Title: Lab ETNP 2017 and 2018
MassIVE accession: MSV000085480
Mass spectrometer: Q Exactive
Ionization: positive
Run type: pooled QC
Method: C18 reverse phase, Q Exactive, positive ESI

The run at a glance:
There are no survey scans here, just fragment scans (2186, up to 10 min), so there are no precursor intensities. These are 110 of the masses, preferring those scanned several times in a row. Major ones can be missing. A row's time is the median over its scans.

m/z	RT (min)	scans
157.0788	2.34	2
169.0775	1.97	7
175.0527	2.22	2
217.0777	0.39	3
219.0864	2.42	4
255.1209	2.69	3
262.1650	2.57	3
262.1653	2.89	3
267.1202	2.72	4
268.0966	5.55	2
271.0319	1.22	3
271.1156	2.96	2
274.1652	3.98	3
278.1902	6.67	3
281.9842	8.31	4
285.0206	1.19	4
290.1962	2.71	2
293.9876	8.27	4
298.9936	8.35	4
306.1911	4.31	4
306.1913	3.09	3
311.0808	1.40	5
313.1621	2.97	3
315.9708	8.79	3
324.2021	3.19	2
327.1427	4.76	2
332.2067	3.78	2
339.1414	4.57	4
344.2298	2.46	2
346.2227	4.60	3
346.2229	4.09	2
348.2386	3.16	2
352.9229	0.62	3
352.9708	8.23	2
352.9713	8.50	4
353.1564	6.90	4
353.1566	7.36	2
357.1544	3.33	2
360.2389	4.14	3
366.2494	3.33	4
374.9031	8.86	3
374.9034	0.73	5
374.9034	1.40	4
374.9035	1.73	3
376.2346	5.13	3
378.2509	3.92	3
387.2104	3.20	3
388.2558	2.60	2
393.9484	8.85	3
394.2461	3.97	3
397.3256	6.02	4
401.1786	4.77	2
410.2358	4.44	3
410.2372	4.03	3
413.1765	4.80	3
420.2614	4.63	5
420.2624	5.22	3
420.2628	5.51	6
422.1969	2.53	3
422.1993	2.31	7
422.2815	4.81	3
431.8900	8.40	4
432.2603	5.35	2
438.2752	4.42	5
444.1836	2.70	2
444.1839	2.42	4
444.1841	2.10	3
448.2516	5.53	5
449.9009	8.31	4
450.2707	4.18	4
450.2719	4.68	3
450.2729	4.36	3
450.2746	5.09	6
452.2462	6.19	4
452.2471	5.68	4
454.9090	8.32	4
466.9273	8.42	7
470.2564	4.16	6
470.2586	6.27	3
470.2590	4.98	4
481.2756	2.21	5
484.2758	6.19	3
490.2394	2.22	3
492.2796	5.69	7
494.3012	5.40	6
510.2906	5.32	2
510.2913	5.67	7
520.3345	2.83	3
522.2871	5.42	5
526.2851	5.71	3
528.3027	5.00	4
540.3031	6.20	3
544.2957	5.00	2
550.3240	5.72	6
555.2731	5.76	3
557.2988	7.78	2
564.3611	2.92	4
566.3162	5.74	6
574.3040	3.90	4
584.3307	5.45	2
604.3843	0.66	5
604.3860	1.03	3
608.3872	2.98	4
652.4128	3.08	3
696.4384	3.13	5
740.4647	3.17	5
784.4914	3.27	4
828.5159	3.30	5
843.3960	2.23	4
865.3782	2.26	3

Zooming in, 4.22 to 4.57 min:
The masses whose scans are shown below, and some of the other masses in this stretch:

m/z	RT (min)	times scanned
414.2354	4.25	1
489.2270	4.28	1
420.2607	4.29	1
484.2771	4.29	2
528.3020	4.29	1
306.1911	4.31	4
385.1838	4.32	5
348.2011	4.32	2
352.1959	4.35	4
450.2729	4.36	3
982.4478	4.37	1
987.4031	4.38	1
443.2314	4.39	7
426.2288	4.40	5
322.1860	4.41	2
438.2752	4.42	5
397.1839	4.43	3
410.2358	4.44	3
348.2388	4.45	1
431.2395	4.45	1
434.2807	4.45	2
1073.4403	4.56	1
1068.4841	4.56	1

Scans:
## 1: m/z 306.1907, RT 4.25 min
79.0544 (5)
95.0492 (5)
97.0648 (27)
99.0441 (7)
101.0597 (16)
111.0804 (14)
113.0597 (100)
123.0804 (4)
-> Composition C14H28NO6+; not identified further. (p = 1.00).
Assigned peaks:
- 113.0597 = C6H9O2+
- 111.0804 = C7H11O+
- 101.0597 = C5H9O2+
- 99.0441 = C5H7O2+
- 97.0648 = C6H9O+
- 95.0492 = C6H7O+
- 79.0544 = C6H7+

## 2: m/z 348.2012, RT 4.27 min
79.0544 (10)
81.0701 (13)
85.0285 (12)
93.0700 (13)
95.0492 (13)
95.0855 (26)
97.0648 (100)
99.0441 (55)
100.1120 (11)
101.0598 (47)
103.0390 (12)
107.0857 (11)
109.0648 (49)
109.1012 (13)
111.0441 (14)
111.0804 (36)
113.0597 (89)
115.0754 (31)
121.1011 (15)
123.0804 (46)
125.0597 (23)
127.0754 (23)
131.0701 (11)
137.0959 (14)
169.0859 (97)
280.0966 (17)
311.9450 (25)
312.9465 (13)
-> Likely formula C16H26O7 ([M+NH4]+, ion C16H30NO7+). (p = 0.90).
Assigned peaks:
- 169.0859 = C9H13O3+
- 131.0701 = C6H11O3+
- 127.0754 = C7H11O2+
- 125.0597 = C7H9O2+
- 115.0754 = C6H11O2+
- 113.0597 = C6H9O2+
- 111.0804 = C7H11O+
- 111.0441 = C6H7O2+
- 109.1012 = C8H13+
- 109.0648 = C7H9O+
- 107.0857 = C8H11+
- 103.0390 = C4H7O3+
- 101.0598 = C5H9O2+
- 99.0441 = C5H7O2+
- 97.0648 = C6H9O+
- 95.0855 = C7H11+
- 95.0492 = C6H7O+
- 93.0700 = C7H9+
- 85.0285 = C4H5O2+
- 81.0701 = C6H9+
- 79.0544 = C6H7+

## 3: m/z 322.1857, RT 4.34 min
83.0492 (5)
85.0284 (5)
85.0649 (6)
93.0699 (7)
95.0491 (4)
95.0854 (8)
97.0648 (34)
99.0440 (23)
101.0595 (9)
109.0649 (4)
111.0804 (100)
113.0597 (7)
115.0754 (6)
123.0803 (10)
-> Likely formula C14H24O7 ([M+NH4]+, ion C14H28NO7+). (p = 0.76).
Assigned peaks:
- 115.0754 = C6H11O2+
- 113.0597 = C6H9O2+
- 111.0804 = C7H11O+
- 109.0649 = C7H9O+
- 101.0595 = C5H9O2+
- 99.0440 = C5H7O2+
- 97.0648 = C6H9O+
- 95.0854 = C7H11+
- 95.0491 = C6H7O+
- 93.0699 = C7H9+
- 85.0649 = C5H9O+
- 85.0284 = C4H5O2+
- 83.0492 = C5H7O+

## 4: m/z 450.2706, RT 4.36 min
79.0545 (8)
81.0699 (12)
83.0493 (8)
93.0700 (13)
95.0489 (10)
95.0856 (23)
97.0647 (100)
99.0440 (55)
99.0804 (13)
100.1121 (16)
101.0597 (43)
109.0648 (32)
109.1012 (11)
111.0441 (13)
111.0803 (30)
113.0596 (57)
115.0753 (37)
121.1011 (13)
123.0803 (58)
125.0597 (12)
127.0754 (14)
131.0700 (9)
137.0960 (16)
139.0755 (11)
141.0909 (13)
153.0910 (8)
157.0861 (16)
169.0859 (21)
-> Likely formula C21H36O9 ([M+NH4]+, ion C21H40NO9+). This scan alone may not settle the call. (p = 0.87).
Assigned peaks:
- 169.0859 = C9H13O3+
- 157.0861 = C8H13O3+
- 153.0910 = C9H13O2+
- 141.0909 = C8H13O2+
- 139.0755 = C8H11O2+
- 131.0700 = C6H11O3+
- 127.0754 = C7H11O2+
- 125.0597 = C7H9O2+
- 115.0753 = C6H11O2+
- 113.0596 = C6H9O2+
- 111.0803 = C7H11O+
- 111.0441 = C6H7O2+
- 109.1012 = C8H13+
- 109.0648 = C7H9O+
- 101.0597 = C5H9O2+
- 99.0804 = C6H11O+
- 99.0440 = C5H7O2+
- 97.0647 = C6H9O+
- 95.0856 = C7H11+
- 95.0489 = C6H7O+
- 93.0700 = C7H9+
- 83.0493 = C5H7O+
- 81.0699 = C6H9+
- 79.0545 = C6H7+

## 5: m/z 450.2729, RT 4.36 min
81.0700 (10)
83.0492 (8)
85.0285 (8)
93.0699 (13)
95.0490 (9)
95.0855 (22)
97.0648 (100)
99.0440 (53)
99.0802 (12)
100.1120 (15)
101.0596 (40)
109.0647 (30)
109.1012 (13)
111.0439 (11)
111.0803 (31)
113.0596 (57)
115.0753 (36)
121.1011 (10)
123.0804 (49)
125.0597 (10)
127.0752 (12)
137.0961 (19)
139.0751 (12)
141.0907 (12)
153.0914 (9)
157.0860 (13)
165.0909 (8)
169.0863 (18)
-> Fragments with one fitting formula: 169.0863 C9H13O3+, 157.0860 C8H13O3+, 153.0914 C9H13O2+, 141.0907 C8H13O2+, 127.0752 C7H11O2+, 125.0597 C7H9O2+, 115.0753 C6H11O2+, 113.0596 C6H9O2+, 111.0803 C7H11O+, 111.0439 C6H7O2+, 109.1012 C8H13+, 109.0647 C7H9O+, 101.0596 C5H9O2+, 100.1120 C6H14N+, 99.0802 C6H11O+, 99.0440 C5H7O2+, 97.0648 C6H9O+, 95.0855 C7H11+, 95.0490 C6H7O+, 93.0699 C7H9+, 85.0285 C4H5O2+, 83.0492 C5H7O+, 81.0700 C6H9+. Formula candidates: C25H37N3NaO3+, score 0.08. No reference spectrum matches.

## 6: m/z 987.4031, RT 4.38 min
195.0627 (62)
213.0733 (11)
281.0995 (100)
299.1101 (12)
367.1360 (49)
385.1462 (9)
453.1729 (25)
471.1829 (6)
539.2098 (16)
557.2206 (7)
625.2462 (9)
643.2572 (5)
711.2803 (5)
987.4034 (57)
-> Likely formula C44H68O23 ([M+Na]+, ion C44H68NaO23+). (p = 0.95). Class: Carboxylic acids and derivatives.
Structure candidates for C44H68O23 [M+Na]+, most likely first:
- CC(O)CC(=O)OC(C)CC(=O)OC(C)CC(=O)OC(C)CC(=O)OC(C)CC(=O)OC(C)CC(=O)OC(C)CC(=O)OC(C)CC(=O)OC(C)CC(=O)OC(C)CC(=O)OC(C)CC(=O)O (in silico) 22%
- other 78%
Assigned peaks:
- 987.4034 = C44H68NaO23+ precursor
- 625.2462 = C28H42NaO14+
- 471.1829 = C20H32NaO11+
- 453.1729 = C20H30NaO10+
- 385.1462 = C16H26NaO9+
- 367.1360 = C16H24NaO8+
- 299.1101 = C12H20NaO7+
- 281.0995 = C12H18NaO6+
- 213.0733 = C8H14NaO5+
- 195.0627 = C8H12NaO4+

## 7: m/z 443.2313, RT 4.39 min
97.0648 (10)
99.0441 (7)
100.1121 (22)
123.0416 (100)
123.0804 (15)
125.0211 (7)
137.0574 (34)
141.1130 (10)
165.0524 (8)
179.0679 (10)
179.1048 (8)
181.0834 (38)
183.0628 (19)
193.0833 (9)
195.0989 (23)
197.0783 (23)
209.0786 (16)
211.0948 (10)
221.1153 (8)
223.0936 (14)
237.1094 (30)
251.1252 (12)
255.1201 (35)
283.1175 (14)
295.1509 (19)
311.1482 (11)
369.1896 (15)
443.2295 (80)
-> Fragments with one fitting formula: 141.1130 C6H13N4+, 100.1121 C6H14N+, 99.0441 C5H7O2+, 97.0648 C6H9O+. No confident formula. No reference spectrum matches.

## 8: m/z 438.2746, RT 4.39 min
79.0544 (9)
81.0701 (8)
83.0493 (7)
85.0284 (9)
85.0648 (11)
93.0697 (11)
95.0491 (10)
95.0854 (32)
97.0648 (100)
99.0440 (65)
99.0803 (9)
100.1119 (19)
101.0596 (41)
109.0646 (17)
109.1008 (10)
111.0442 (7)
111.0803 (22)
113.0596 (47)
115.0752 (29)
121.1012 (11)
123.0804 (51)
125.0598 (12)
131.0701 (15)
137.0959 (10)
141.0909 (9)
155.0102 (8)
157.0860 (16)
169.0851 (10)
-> Fragments with one fitting formula: 157.0860 C8H13O3+, 141.0909 C8H13O2+, 131.0701 C6H11O3+, 125.0598 C7H9O2+, 115.0752 C6H11O2+, 113.0596 C6H9O2+, 111.0803 C7H11O+, 111.0442 C6H7O2+, 109.1008 C8H13+, 109.0646 C7H9O+, 101.0596 C5H9O2+, 100.1119 C6H14N+, 99.0803 C6H11O+, 99.0440 C5H7O2+, 97.0648 C6H9O+, 95.0854 C7H11+, 95.0491 C6H7O+, 93.0697 C7H9+, 85.0648 C5H9O+, 85.0284 C4H5O2+, 83.0493 C5H7O+, 81.0701 C6H9+, 79.0544 C6H7+. Formula candidates: C26H36N3O3+, score 0.36. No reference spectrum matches.

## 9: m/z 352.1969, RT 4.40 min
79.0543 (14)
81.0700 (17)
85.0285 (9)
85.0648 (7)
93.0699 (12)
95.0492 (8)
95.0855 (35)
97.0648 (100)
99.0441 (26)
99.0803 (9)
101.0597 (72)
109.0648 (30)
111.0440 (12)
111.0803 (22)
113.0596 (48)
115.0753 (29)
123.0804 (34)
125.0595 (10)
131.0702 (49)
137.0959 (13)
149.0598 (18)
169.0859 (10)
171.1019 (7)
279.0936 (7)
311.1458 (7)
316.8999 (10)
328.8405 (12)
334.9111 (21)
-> Likely formula C15H26O8 ([M+NH4]+, ion C15H30NO8+). (p = 0.88).
Assigned peaks:
- 171.1019 = C9H15O3+
- 169.0859 = C9H13O3+
- 149.0598 = C9H9O2+
- 131.0702 = C6H11O3+
- 125.0595 = C7H9O2+
- 115.0753 = C6H11O2+
- 113.0596 = C6H9O2+
- 111.0803 = C7H11O+
- 111.0440 = C6H7O2+
- 109.0648 = C7H9O+
- 101.0597 = C5H9O2+
- 99.0803 = C6H11O+
- 99.0441 = C5H7O2+
- 97.0648 = C6H9O+
- 95.0855 = C7H11+
- 95.0492 = C6H7O+
- 93.0699 = C7H9+
- 85.0648 = C5H9O+
- 85.0285 = C4H5O2+
- 81.0700 = C6H9+
- 79.0543 = C6H7+

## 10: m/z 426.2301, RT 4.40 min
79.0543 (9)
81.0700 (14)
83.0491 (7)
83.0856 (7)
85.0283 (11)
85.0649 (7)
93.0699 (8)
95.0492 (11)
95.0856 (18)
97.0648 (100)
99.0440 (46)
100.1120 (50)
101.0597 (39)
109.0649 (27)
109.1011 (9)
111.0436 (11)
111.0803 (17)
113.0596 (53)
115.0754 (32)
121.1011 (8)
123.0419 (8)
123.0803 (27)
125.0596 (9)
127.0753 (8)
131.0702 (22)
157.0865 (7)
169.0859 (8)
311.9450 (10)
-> Fragments with one fitting formula: 157.0865 C8H13O3+, 131.0702 C6H11O3+, 127.0753 C7H11O2+, 125.0596 C7H9O2+, 115.0754 C6H11O2+, 113.0596 C6H9O2+, 111.0803 C7H11O+, 109.1011 C8H13+, 109.0649 C7H9O+, 101.0597 C5H9O2+, 100.1120 C6H14N+, 99.0440 C5H7O2+, 97.0648 C6H9O+, 95.0856 C7H11+, 95.0492 C6H7O+, 93.0699 C7H9+, 85.0649 C5H9O+, 85.0283 C4H5O2+, 83.0856 C6H11+, 83.0491 C5H7O+, 81.0700 C6H9+, 79.0543 C6H7+. Formula candidates: C22H36NO5S+, score 0.46. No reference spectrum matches.

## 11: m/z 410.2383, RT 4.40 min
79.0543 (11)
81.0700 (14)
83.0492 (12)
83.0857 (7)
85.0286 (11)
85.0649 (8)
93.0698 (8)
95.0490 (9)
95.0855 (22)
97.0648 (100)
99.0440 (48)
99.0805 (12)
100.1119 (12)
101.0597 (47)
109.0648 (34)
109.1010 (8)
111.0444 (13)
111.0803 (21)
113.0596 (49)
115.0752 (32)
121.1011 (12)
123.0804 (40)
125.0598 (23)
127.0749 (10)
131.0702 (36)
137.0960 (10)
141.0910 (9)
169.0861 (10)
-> Likely formula C18H32O9 ([M+NH4]+, ion C18H36NO9+). (p = 0.90).
Assigned peaks:
- 169.0861 = C9H13O3+
- 141.0910 = C8H13O2+
- 131.0702 = C6H11O3+
- 127.0749 = C7H11O2+
- 125.0598 = C7H9O2+
- 115.0752 = C6H11O2+
- 113.0596 = C6H9O2+
- 111.0803 = C7H11O+
- 111.0444 = C6H7O2+
- 109.1010 = C8H13+
- 109.0648 = C7H9O+
- 101.0597 = C5H9O2+
- 99.0805 = C6H11O+
- 99.0440 = C5H7O2+
- 97.0648 = C6H9O+
- 95.0855 = C7H11+
- 95.0490 = C6H7O+
- 93.0698 = C7H9+
- 85.0649 = C5H9O+
- 85.0286 = C4H5O2+
- 83.0857 = C6H11+
- 83.0492 = C5H7O+
- 81.0700 = C6H9+
- 79.0543 = C6H7+

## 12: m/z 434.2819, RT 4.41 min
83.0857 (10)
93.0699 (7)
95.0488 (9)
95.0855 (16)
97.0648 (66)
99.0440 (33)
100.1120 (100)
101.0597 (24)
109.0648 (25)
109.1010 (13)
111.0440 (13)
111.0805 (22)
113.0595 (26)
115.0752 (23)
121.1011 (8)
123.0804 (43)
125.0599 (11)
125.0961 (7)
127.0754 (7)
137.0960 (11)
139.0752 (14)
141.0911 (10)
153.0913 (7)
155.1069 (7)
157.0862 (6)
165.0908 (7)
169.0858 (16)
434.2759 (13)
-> Fragments with one fitting formula: 157.0862 C8H13O3+, 155.1069 C9H15O2+, 153.0913 C9H13O2+, 141.0911 C8H13O2+, 127.0754 C7H11O2+, 125.0961 C8H13O+, 125.0599 C7H9O2+, 115.0752 C6H11O2+, 113.0595 C6H9O2+, 111.0805 C7H11O+, 111.0440 C6H7O2+, 109.1010 C8H13+, 109.0648 C7H9O+, 101.0597 C5H9O2+, 100.1120 C6H14N+, 99.0440 C5H7O2+, 97.0648 C6H9O+, 95.0855 C7H11+, 95.0488 C6H7O+, 93.0699 C7H9+, 83.0857 C6H11+. Formula candidates: C25H41NO3P+, score 0.27. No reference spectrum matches.

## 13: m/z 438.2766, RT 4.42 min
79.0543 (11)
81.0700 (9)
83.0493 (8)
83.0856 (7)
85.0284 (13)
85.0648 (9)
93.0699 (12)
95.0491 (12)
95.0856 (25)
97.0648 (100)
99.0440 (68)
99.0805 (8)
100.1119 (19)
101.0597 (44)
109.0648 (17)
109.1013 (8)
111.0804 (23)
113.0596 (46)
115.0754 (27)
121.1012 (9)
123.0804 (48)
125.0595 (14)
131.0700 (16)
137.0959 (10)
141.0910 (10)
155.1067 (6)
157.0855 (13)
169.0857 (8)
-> Formula candidates: C24H41NO4P+, score 0.83. The first would be C24H40NO4P as [M+H]+. Under C24H41NO4P+: fragments: 111.0804 C7H11O+, 109.1013 C8H13+, 109.0648 C7H9O+, 100.1119 C6H14N+, 99.0805 C6H11O+, 97.0648 C6H9O+, 95.0856 C7H11+, 95.0491 C6H7O+, 93.0699 C7H9+, 85.0648 C5H9O+, 83.0856 C6H11+, 83.0493 C5H7O+, 81.0700 C6H9+, 79.0543 C6H7+. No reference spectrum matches.

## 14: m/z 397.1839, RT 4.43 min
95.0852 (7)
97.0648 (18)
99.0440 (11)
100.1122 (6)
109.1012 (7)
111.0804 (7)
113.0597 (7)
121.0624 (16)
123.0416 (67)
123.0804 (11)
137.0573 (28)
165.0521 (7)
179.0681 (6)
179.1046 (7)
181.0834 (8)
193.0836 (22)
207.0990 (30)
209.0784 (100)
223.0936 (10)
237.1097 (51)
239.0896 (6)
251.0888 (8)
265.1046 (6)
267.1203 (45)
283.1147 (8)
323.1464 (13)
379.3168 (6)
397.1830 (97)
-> Likely formula C18H30O8 ([M+Na]+, ion C18H30NaO8+). (p = 0.89).
Assigned peaks:
- 397.1830 = C18H30NaO8+ precursor
- 323.1464 = C15H24NaO6+
- 283.1147 = C12H20NaO6+
- 267.1203 = C12H20NaO5+
- 265.1046 = C12H18NaO5+
- 251.0888 = C11H16NaO5+
- 239.0896 = C10H16NaO5+
- 237.1097 = C11H18NaO4+
- 223.0936 = C10H16NaO4+
- 209.0784 = C9H14NaO4+
- 207.0990 = C10H16NaO3+
- 193.0836 = C9H14NaO3+
- 181.0834 = C8H14NaO3+
- 179.1046 = C9H16NaO2+
- 179.0681 = C8H12NaO3+
- 165.0521 = C7H10NaO3+
- 137.0573 = C6H10NaO2+
- 121.0624 = C6H10NaO+
- 113.0597 = C6H9O2+
- 111.0804 = C7H11O+
- 109.1012 = C8H13+
- 99.0440 = C5H7O2+
- 97.0648 = C6H9O+
- 95.0852 = C7H11+

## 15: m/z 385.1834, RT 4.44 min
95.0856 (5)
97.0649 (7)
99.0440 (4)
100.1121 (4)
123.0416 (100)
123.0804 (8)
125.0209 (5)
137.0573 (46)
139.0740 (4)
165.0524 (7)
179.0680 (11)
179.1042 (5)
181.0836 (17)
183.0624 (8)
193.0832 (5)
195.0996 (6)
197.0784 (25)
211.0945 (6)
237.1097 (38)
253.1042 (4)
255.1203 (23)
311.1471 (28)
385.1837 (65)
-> Tentative composition C17H30NaO8+. (p = 0.62).
Assigned peaks:
- 385.1837 = C17H30NaO8+ precursor
- 311.1471 = C14H24NaO6+
- 255.1203 = C11H20NaO5+
- 253.1042 = C11H18NaO5+
- 237.1097 = C11H18NaO4+
- 211.0945 = C9H16NaO4+
- 197.0784 = C8H14NaO4+
- 195.0996 = C9H16NaO3+
- 193.0832 = C9H14NaO3+
- 183.0624 = C7H12NaO4+
- 181.0836 = C8H14NaO3+
- 179.1042 = C9H16NaO2+
- 179.0680 = C8H12NaO3+
- 165.0524 = C7H10NaO3+
- 137.0573 = C6H10NaO2+
- 125.0209 = C4H6NaO3+
- 99.0440 = C5H7O2+
- 97.0649 = C6H9O+
- 95.0856 = C7H11+

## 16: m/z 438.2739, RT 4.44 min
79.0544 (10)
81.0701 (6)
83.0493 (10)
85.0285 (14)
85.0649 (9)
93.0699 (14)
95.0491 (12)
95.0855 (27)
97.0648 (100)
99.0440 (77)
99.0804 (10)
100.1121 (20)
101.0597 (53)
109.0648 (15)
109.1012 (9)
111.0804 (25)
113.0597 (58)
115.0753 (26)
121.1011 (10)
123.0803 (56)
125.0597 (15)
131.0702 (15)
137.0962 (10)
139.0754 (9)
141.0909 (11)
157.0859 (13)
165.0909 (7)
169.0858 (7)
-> Fragments with one fitting formula: 157.0859 C8H13O3+, 141.0909 C8H13O2+, 131.0702 C6H11O3+, 125.0597 C7H9O2+, 115.0753 C6H11O2+, 113.0597 C6H9O2+, 111.0804 C7H11O+, 109.1012 C8H13+, 109.0648 C7H9O+, 101.0597 C5H9O2+, 100.1121 C6H14N+, 99.0804 C6H11O+, 99.0440 C5H7O2+, 97.0648 C6H9O+, 95.0855 C7H11+, 95.0491 C6H7O+, 93.0699 C7H9+, 85.0649 C5H9O+, 85.0285 C4H5O2+, 83.0493 C5H7O+, 81.0701 C6H9+, 79.0544 C6H7+. No confident formula. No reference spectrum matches.

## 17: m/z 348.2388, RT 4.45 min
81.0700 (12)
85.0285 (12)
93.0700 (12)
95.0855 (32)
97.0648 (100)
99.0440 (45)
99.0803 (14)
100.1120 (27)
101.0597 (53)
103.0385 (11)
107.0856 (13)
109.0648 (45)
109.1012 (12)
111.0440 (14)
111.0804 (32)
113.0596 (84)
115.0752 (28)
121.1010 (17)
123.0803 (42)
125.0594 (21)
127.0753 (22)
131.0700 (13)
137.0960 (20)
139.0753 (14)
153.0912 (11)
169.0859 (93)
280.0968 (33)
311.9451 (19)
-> Fragments with one fitting formula: 131.0700 C6H11O3+, 127.0753 C7H11O2+, 125.0594 C7H9O2+, 115.0752 C6H11O2+, 113.0596 C6H9O2+, 111.0804 C7H11O+, 111.0440 C6H7O2+, 109.1012 C8H13+, 109.0648 C7H9O+, 107.0856 C8H11+, 103.0385 C4H7O3+, 101.0597 C5H9O2+, 100.1120 C6H14N+, 99.0803 C6H11O+, 99.0440 C5H7O2+, 97.0648 C6H9O+, 95.0855 C7H11+, 93.0700 C7H9+, 85.0285 C4H5O2+, 81.0700 C6H9+. Formula candidates: C17H34NO6+, score 0.43. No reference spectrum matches.

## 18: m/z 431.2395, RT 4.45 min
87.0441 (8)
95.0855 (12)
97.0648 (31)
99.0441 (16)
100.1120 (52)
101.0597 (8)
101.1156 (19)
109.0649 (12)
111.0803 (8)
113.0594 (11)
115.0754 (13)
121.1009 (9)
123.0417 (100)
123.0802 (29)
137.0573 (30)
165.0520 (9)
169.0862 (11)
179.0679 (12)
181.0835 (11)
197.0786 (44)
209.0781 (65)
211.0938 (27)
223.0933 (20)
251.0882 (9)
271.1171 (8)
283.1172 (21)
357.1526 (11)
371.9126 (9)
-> Fragments with one fitting formula: 169.0862 C9H13O3+, 115.0754 C6H11O2+, 113.0594 C6H9O2+, 111.0803 C7H11O+, 109.0649 C7H9O+, 101.0597 C5H9O2+, 100.1120 C6H14N+, 99.0441 C5H7O2+, 97.0648 C6H9O+, 95.0855 C7H11+, 87.0441 C4H7O2+. No confident formula. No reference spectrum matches.

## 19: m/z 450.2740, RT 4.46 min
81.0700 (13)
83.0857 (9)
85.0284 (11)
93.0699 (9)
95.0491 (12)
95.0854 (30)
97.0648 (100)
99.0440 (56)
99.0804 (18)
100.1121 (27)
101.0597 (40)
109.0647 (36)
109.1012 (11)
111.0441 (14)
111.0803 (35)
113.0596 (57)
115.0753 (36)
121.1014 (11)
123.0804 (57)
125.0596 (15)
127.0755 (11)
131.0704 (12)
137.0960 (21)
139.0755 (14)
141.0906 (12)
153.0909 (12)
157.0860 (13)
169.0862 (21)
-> Fragments with one fitting formula: 169.0862 C9H13O3+, 157.0860 C8H13O3+, 139.0755 C8H11O2+, 131.0704 C6H11O3+, 127.0755 C7H11O2+, 125.0596 C7H9O2+, 115.0753 C6H11O2+, 113.0596 C6H9O2+, 111.0803 C7H11O+, 111.0441 C6H7O2+, 109.1012 C8H13+, 109.0647 C7H9O+, 101.0597 C5H9O2+, 100.1121 C6H14N+, 99.0804 C6H11O+, 99.0440 C5H7O2+, 97.0648 C6H9O+, 95.0854 C7H11+, 95.0491 C6H7O+, 93.0699 C7H9+, 85.0284 C4H5O2+, 83.0857 C6H11+, 81.0700 C6H9+. No confident formula. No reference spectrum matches.

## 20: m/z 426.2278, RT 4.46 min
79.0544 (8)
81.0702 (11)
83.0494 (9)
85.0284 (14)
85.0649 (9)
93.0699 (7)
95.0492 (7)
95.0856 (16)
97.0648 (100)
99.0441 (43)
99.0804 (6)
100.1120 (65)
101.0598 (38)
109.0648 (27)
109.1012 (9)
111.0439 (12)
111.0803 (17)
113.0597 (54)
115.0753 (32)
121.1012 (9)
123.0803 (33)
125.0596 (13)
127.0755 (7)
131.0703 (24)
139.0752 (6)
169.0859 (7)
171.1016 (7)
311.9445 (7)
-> Formula candidates: C25H32NO5+, score 0.89. Under C25H32NO5+: peaks explained: 171.1016 C9H15O3+, 169.0859 C9H13O3+, 139.0752 C8H11O2+, 131.0703 C6H11O3+, 127.0755 C7H11O2+, 125.0596 C7H9O2+, 115.0753 C6H11O2+, 113.0597 C6H9O2+, 111.0803 C7H11O+, 111.0439 C6H7O2+, 109.1012 C8H13+, 109.0648 C7H9O+, 101.0598 C5H9O2+, 100.1120 C6H14N+, 99.0804 C6H11O+, 99.0441 C5H7O2+, 97.0648 C6H9O+, 95.0856 C7H11+, 95.0492 C6H7O+, 93.0699 C7H9+, 85.0649 C5H9O+, 85.0284 C4H5O2+, 83.0494 C5H7O+, 81.0702 C6H9+, 79.0544 C6H7+. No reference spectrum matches.

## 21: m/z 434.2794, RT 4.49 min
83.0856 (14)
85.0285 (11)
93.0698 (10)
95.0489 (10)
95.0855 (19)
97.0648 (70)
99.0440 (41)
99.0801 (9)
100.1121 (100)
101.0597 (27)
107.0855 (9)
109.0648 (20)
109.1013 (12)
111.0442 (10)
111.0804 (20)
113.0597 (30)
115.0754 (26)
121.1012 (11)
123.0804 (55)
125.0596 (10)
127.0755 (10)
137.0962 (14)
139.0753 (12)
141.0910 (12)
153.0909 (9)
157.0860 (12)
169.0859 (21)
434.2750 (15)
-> Fragments with one fitting formula: 157.0860 C8H13O3+, 141.0910 C8H13O2+, 127.0755 C7H11O2+, 125.0596 C7H9O2+, 115.0754 C6H11O2+, 113.0597 C6H9O2+, 111.0804 C7H11O+, 111.0442 C6H7O2+, 109.1013 C8H13+, 109.0648 C7H9O+, 107.0855 C8H11+, 101.0597 C5H9O2+, 100.1121 C6H14N+, 99.0801 C6H11O+, 99.0440 C5H7O2+, 97.0648 C6H9O+, 95.0855 C7H11+, 95.0489 C6H7O+, 93.0698 C7H9+, 85.0285 C4H5O2+, 83.0856 C6H11+. No confident formula. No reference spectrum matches.

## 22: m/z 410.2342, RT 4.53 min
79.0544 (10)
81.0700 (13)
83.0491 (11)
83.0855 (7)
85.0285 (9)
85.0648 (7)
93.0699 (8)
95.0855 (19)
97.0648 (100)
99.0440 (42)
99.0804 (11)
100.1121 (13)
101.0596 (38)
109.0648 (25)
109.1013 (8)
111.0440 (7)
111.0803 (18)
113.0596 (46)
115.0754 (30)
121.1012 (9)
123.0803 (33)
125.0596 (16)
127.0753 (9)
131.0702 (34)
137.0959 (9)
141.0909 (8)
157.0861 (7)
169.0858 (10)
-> Fragments with one fitting formula: 157.0861 C8H13O3+, 141.0909 C8H13O2+, 131.0702 C6H11O3+, 127.0753 C7H11O2+, 125.0596 C7H9O2+, 115.0754 C6H11O2+, 113.0596 C6H9O2+, 111.0803 C7H11O+, 111.0440 C6H7O2+, 109.1013 C8H13+, 109.0648 C7H9O+, 101.0596 C5H9O2+, 100.1121 C6H14N+, 99.0804 C6H11O+, 99.0440 C5H7O2+, 97.0648 C6H9O+, 95.0855 C7H11+, 93.0699 C7H9+, 85.0648 C5H9O+, 85.0285 C4H5O2+, 83.0855 C6H11+, 83.0491 C5H7O+, 81.0700 C6H9+, 79.0544 C6H7+. Formula candidates: C25H32NO4+, score 0.28. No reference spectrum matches.

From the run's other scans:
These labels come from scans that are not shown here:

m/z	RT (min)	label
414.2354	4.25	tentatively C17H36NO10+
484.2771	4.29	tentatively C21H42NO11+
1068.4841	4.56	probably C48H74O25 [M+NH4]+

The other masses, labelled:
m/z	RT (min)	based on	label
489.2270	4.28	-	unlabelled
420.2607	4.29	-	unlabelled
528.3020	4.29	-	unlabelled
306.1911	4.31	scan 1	C14H28NO6+
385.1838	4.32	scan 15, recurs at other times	tentatively C17H30NaO8+ (perhaps background, or a peak's tail)
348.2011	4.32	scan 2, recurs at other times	probably C16H26O7 [M+NH4]+ (perhaps background, or a peak's tail)
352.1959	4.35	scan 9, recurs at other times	probably C15H26O8 [M+NH4]+ (perhaps background, or a peak's tail)
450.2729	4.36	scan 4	probably C21H36O9 [M+NH4]+
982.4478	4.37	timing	probably [M+NH4]+ of the molecule that gives 987.4031 (C44H68O23)
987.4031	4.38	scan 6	probably C44H68O23 [M+Na]+
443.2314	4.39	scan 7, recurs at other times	unlabelled (perhaps background, or a peak's tail)
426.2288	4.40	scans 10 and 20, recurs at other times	unlabelled (perhaps background, or a peak's tail)
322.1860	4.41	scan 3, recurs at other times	probably C14H24O7 [M+NH4]+ (perhaps background, or a peak's tail)
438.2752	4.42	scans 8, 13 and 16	unlabelled
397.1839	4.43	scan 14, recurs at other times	probably C18H30O8 [M+Na]+ (perhaps background, or a peak's tail)
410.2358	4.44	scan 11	probably C18H32O9 [M+NH4]+
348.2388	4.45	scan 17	unlabelled
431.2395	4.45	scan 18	unlabelled
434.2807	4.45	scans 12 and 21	unlabelled
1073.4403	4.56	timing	probably [M+Na]+ of the molecule that gives 1068.4841 (C48H74O25)

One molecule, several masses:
- At 4.38 min, 2 masses probably come from one molecule, C44H68O23: 987.4031 [M+Na]+ and 982.4478 [M+NH4]+.
- At 4.56 min, 2 masses probably come from one molecule, C48H74O25: 1068.4841 [M+NH4]+ and 1073.4403 [M+Na]+.